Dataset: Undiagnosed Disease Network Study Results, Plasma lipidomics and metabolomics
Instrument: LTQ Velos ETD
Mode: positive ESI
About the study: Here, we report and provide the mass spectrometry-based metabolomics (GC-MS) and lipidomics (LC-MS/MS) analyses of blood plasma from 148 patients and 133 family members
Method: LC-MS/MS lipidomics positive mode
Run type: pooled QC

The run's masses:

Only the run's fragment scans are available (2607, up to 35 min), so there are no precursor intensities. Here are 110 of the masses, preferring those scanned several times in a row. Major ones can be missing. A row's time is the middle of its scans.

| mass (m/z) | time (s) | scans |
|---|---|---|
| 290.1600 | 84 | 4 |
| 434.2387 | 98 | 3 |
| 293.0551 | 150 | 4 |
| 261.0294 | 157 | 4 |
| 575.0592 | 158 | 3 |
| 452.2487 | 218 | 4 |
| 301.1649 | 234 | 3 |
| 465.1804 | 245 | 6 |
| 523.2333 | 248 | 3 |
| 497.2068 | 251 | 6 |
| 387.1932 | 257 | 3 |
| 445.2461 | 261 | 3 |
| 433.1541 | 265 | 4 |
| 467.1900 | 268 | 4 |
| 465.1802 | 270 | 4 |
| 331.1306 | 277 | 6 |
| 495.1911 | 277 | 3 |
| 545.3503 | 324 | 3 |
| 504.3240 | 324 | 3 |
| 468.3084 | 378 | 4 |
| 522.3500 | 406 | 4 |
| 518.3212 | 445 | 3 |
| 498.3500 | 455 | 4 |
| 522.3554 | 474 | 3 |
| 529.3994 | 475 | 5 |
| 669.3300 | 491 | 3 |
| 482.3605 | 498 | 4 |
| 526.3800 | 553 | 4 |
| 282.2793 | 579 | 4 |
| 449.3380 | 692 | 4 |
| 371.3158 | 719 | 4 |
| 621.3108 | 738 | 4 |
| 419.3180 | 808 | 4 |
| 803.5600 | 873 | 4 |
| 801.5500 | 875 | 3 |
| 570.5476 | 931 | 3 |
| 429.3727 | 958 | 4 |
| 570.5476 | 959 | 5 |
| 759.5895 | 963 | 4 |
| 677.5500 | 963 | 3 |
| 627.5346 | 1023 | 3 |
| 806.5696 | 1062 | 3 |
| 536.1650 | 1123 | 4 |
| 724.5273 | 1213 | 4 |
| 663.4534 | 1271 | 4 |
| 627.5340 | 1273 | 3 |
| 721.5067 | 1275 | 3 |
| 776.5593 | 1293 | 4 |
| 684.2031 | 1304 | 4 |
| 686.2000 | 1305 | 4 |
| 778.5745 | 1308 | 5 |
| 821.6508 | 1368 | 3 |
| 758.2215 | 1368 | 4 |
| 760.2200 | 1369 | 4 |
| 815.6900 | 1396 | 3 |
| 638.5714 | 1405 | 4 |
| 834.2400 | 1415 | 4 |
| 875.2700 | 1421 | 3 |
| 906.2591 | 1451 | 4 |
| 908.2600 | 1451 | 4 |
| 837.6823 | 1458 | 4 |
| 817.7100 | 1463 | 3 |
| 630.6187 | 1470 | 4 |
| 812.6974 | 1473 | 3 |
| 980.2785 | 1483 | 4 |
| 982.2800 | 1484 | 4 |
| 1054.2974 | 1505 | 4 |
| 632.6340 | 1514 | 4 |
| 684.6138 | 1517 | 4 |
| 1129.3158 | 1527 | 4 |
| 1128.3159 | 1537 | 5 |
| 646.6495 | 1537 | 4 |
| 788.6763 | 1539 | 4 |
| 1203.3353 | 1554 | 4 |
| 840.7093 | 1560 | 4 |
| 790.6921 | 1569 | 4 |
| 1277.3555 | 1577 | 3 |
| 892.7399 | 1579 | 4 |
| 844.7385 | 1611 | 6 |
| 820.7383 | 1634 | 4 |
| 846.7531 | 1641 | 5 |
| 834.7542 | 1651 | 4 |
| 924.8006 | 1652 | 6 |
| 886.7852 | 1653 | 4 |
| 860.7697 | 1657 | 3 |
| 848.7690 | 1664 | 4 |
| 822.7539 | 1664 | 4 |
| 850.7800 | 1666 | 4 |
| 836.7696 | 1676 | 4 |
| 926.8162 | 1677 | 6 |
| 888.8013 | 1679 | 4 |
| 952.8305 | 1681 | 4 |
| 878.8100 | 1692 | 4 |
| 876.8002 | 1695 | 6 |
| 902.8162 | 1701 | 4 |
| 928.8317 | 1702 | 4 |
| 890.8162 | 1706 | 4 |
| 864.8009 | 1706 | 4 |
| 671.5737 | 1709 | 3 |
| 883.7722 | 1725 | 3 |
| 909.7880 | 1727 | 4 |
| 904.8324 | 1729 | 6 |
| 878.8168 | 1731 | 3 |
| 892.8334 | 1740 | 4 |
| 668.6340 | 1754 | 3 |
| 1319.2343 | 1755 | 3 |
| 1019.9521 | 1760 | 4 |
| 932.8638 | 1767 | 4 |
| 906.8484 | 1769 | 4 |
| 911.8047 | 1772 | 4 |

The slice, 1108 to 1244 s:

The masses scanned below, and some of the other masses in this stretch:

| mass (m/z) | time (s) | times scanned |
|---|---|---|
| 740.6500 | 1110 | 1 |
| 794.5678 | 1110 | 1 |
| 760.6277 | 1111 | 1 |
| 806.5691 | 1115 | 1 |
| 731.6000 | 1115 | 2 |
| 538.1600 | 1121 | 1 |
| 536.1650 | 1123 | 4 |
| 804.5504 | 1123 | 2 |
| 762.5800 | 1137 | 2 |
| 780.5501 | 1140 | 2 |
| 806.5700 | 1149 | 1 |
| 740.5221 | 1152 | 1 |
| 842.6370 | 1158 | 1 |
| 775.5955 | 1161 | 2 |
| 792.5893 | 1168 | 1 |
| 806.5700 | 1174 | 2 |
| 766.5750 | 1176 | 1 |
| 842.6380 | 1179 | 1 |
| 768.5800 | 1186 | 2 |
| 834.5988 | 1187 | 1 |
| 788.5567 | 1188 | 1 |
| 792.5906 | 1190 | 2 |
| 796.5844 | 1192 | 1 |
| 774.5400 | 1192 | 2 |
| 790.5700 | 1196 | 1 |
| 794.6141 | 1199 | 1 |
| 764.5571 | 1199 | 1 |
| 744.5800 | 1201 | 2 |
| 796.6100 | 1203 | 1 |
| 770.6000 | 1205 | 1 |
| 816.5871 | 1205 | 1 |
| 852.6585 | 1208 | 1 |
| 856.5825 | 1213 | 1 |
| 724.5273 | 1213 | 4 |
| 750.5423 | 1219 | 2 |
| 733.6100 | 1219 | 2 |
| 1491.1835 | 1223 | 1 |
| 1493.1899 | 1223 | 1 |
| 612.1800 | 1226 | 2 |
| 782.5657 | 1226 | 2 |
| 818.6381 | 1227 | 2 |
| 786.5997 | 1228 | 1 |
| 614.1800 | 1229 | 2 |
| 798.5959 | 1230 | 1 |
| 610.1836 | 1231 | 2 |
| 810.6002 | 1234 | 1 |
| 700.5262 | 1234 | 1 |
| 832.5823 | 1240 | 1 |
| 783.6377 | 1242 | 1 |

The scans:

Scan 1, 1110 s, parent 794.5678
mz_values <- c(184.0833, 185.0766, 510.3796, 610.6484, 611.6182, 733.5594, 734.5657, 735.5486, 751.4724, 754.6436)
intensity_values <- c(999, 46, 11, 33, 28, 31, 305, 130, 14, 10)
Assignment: Best ion formula, uncertain: C45H81NO8P+.

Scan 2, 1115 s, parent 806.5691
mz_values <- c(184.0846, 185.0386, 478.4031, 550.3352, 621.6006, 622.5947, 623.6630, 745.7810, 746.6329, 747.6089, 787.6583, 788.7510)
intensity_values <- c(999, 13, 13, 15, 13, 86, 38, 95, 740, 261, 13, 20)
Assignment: Composition C46H81NO8P+; not identified further. A better scan would help confirm this.

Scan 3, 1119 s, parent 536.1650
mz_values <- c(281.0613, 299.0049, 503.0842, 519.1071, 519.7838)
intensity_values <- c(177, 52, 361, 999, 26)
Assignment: Likely siloxane background ion. A better scan would help confirm this.

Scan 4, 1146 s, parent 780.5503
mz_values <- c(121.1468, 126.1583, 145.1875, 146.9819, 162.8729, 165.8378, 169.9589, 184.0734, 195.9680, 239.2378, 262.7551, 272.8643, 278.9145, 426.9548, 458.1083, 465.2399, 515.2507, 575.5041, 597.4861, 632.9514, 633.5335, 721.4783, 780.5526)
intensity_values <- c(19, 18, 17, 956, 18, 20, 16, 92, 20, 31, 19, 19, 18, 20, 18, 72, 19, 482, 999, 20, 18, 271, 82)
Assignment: C42H80NNaO8P+; most likely C42H80NO8P as [M+Na]+. No structure assigned. Class: Glycerophospholipids.
Peaks:
- 780.5526 C42H80NNaO8P+ precursor
- 721.4783 C39H71NaO8P+
- 465.2399 C23H39NaO6P+
- 146.9819 C2H5NaO4P+

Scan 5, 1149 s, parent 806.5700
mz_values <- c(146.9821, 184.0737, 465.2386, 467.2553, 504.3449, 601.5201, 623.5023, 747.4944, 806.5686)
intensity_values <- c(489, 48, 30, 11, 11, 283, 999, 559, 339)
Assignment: Likely the lipid PC 36:3 (C44H82NO8P, [M+Na]+).
Peaks:
- 806.5686 C44H82NNaO8P+ precursor
- 747.4944 C41H73NaO8P+
- 146.9821 C2H5NaO4P+

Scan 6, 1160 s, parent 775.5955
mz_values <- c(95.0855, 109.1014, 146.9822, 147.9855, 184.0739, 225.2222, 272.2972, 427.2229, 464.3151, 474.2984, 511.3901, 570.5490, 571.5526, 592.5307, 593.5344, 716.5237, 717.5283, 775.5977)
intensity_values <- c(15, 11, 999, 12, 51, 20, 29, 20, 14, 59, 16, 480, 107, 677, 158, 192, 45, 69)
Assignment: Best ion formula, uncertain: C42H84N2O8P+. A better scan would help confirm this.
Peaks:
- 775.5977 C42H84N2O8P+ precursor
- 716.5237 C39H75NO8P+
- 592.5307 C37H70NO4+
- 474.2984 C24H45NO6P+
- 184.0739 C5H15NO4P+

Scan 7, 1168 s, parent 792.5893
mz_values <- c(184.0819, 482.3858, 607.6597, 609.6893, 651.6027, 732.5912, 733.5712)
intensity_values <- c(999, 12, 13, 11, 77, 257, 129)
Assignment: Best ion formula, uncertain: C46H83NO7P+.

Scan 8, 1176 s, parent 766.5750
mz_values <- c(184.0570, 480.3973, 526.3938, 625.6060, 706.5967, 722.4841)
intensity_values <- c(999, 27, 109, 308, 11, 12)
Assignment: Composition C44H81NO7P+; not identified further. A better scan would help confirm this.

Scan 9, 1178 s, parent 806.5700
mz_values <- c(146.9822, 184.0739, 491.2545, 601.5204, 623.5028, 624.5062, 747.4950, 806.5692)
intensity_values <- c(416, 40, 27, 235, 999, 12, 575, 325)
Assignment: Likely the lipid PC 36:3 (C44H82NO8P, [M+Na]+).
Peaks:
- 806.5692 C44H82NNaO8P+ precursor
- 747.4950 C41H73NaO8P+
- 146.9822 C2H5NaO4P+

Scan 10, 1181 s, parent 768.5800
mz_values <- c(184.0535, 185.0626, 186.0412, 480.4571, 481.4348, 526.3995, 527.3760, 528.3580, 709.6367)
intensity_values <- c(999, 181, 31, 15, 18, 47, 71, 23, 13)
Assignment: Best ion formula, uncertain: C44H81NO7P+. What was isolated is the M+2 isotope of that ion.

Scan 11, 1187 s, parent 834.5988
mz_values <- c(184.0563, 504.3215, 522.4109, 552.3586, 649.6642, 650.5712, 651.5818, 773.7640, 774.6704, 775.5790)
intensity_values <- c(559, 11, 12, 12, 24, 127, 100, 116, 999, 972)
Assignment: Best ion formula, uncertain: C48H85NO8P+. A better scan would help confirm this. Much of the strong signal is not assigned to this ion.

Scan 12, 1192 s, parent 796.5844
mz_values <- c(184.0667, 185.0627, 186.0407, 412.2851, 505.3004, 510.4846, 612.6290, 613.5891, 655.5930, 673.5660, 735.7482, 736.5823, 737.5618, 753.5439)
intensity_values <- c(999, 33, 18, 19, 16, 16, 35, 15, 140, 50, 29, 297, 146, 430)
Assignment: Best ion formula, uncertain: C45H83NO8P+. Much of the strong signal is not assigned to this ion.

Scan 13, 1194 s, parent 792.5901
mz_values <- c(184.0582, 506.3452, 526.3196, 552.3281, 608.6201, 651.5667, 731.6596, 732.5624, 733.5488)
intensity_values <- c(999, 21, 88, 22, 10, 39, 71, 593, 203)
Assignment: Best ion formula, uncertain: C46H83NO7P+. A better scan would help confirm this.

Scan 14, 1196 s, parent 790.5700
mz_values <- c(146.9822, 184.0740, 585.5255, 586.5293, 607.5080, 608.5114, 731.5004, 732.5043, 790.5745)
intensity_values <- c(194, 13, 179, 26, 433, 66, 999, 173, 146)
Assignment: C44H82NNaO7P+; most likely C44H82NO7P as [M+Na]+. No structure assigned.
Peaks:
- 790.5745 C44H82NNaO7P+ precursor
- 731.5004 C41H73NaO7P+
- 146.9822 C2H5NaO4P+

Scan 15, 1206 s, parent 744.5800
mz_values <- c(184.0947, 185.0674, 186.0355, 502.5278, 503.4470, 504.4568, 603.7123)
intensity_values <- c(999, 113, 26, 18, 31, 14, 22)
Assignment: Best ion formula, uncertain: C42H81NO7P+. What was isolated is the M+2 isotope of that ion.

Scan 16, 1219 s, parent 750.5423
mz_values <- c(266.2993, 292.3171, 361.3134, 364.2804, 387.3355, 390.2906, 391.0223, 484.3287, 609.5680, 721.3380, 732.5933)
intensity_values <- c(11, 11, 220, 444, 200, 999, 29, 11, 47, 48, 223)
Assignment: Likely the lipid PE 38:4 (C43H78NO8P, [M+H-H2O]+). A better scan would help confirm this.

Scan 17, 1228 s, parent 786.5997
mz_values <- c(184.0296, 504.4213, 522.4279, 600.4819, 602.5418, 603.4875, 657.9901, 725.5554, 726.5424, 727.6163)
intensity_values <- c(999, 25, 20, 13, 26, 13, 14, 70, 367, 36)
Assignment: Best ion formula, uncertain: C44H85NO8P+.

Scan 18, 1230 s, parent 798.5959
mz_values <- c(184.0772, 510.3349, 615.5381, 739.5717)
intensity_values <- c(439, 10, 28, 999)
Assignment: Best ion formula, uncertain: C45H85NO8P+. A better scan would help confirm this. Much of the strong signal is not assigned to this ion.

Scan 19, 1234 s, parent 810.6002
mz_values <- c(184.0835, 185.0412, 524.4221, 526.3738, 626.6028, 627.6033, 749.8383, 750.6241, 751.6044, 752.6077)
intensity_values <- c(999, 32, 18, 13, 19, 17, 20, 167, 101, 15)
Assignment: Best ion formula, uncertain: C46H85NO8P+. Much of the strong signal is not assigned to this ion.

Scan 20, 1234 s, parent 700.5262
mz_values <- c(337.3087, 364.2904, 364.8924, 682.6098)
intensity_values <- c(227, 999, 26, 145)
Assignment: Best ion formula, uncertain: C39H75NO7P+. A better scan would help confirm this.

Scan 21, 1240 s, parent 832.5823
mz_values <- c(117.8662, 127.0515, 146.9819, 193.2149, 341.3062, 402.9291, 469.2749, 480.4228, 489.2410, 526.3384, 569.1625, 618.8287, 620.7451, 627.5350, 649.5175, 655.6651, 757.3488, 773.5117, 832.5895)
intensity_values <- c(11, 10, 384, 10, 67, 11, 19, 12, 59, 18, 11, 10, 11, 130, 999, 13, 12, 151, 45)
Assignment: A weak lead: PC 38:4, C46H84NO8P, [M+Na]+.
Peaks:
- 832.5895 C46H84NNaO8P+ precursor
- 773.5117 C43H75NaO8P+
- 341.3062 C21H41O3+
- 146.9819 C2H5NaO4P+

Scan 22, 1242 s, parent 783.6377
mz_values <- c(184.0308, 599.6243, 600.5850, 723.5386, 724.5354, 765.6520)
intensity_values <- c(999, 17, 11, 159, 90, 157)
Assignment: C45H88N2O6P+; most likely C45H87N2O6P as [M+H]+. No structure assigned. A better scan would help confirm this.

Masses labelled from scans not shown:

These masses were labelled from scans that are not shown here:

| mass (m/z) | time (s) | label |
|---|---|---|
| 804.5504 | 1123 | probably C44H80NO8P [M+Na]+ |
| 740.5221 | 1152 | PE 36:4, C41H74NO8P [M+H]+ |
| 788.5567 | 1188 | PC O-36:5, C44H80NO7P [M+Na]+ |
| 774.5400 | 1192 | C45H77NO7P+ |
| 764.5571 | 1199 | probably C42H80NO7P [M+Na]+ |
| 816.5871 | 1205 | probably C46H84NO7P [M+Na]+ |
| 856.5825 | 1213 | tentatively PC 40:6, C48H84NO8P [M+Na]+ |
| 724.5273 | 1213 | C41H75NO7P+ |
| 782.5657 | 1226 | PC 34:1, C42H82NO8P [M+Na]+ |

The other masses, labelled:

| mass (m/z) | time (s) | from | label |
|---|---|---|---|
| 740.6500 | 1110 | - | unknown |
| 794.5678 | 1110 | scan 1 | tentatively C45H81NO8P+ |
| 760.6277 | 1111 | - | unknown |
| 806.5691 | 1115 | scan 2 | probably C46H81NO8P+ |
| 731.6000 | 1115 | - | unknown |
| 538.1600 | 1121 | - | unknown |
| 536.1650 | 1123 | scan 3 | probably a siloxane background ion |
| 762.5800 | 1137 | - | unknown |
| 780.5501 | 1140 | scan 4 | probably C42H80NO8P [M+Na]+ |
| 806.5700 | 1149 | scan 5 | likely PC 36:3, C44H82NO8P [M+Na]+ |
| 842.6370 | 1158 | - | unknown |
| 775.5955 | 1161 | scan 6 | tentatively C42H84N2O8P+ |
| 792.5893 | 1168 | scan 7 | tentatively C46H83NO7P+ |
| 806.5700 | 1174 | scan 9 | likely PC 36:3, C44H82NO8P [M+Na]+ |
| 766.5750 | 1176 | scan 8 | probably C44H81NO7P+ |
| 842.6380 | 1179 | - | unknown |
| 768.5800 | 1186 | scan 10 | perhaps an isotope peak of C44H81NO7P+ |
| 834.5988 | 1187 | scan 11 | tentatively C48H85NO8P+ (the spectrum may be mixed) |
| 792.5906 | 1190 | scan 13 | tentatively C46H83NO7P+ |
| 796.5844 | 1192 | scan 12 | tentatively C45H83NO8P+ (the spectrum may be mixed) |
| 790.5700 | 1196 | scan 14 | probably C44H82NO7P [M+Na]+ |
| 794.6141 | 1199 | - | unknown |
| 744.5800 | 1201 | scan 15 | perhaps an isotope peak of C42H81NO7P+ |
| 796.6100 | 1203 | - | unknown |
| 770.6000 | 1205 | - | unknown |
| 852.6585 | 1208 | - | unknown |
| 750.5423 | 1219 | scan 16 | likely PE 38:4, C43H78NO8P [M+H-H2O]+ |
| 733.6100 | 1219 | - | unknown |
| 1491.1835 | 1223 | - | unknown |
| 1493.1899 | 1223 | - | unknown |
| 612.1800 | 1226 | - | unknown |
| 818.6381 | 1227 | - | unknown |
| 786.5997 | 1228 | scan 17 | tentatively C44H85NO8P+ |
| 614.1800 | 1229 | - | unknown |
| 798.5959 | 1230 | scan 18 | tentatively C45H85NO8P+ (the spectrum may be mixed) |
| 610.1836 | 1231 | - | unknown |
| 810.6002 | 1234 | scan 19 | tentatively C46H85NO8P+ (the spectrum may be mixed) |
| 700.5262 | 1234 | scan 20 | tentatively C39H75NO7P+ |
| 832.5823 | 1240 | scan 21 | tentatively PC 38:4, C46H84NO8P [M+Na]+ |
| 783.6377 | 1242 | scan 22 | probably C45H87N2O6P [M+H]+ |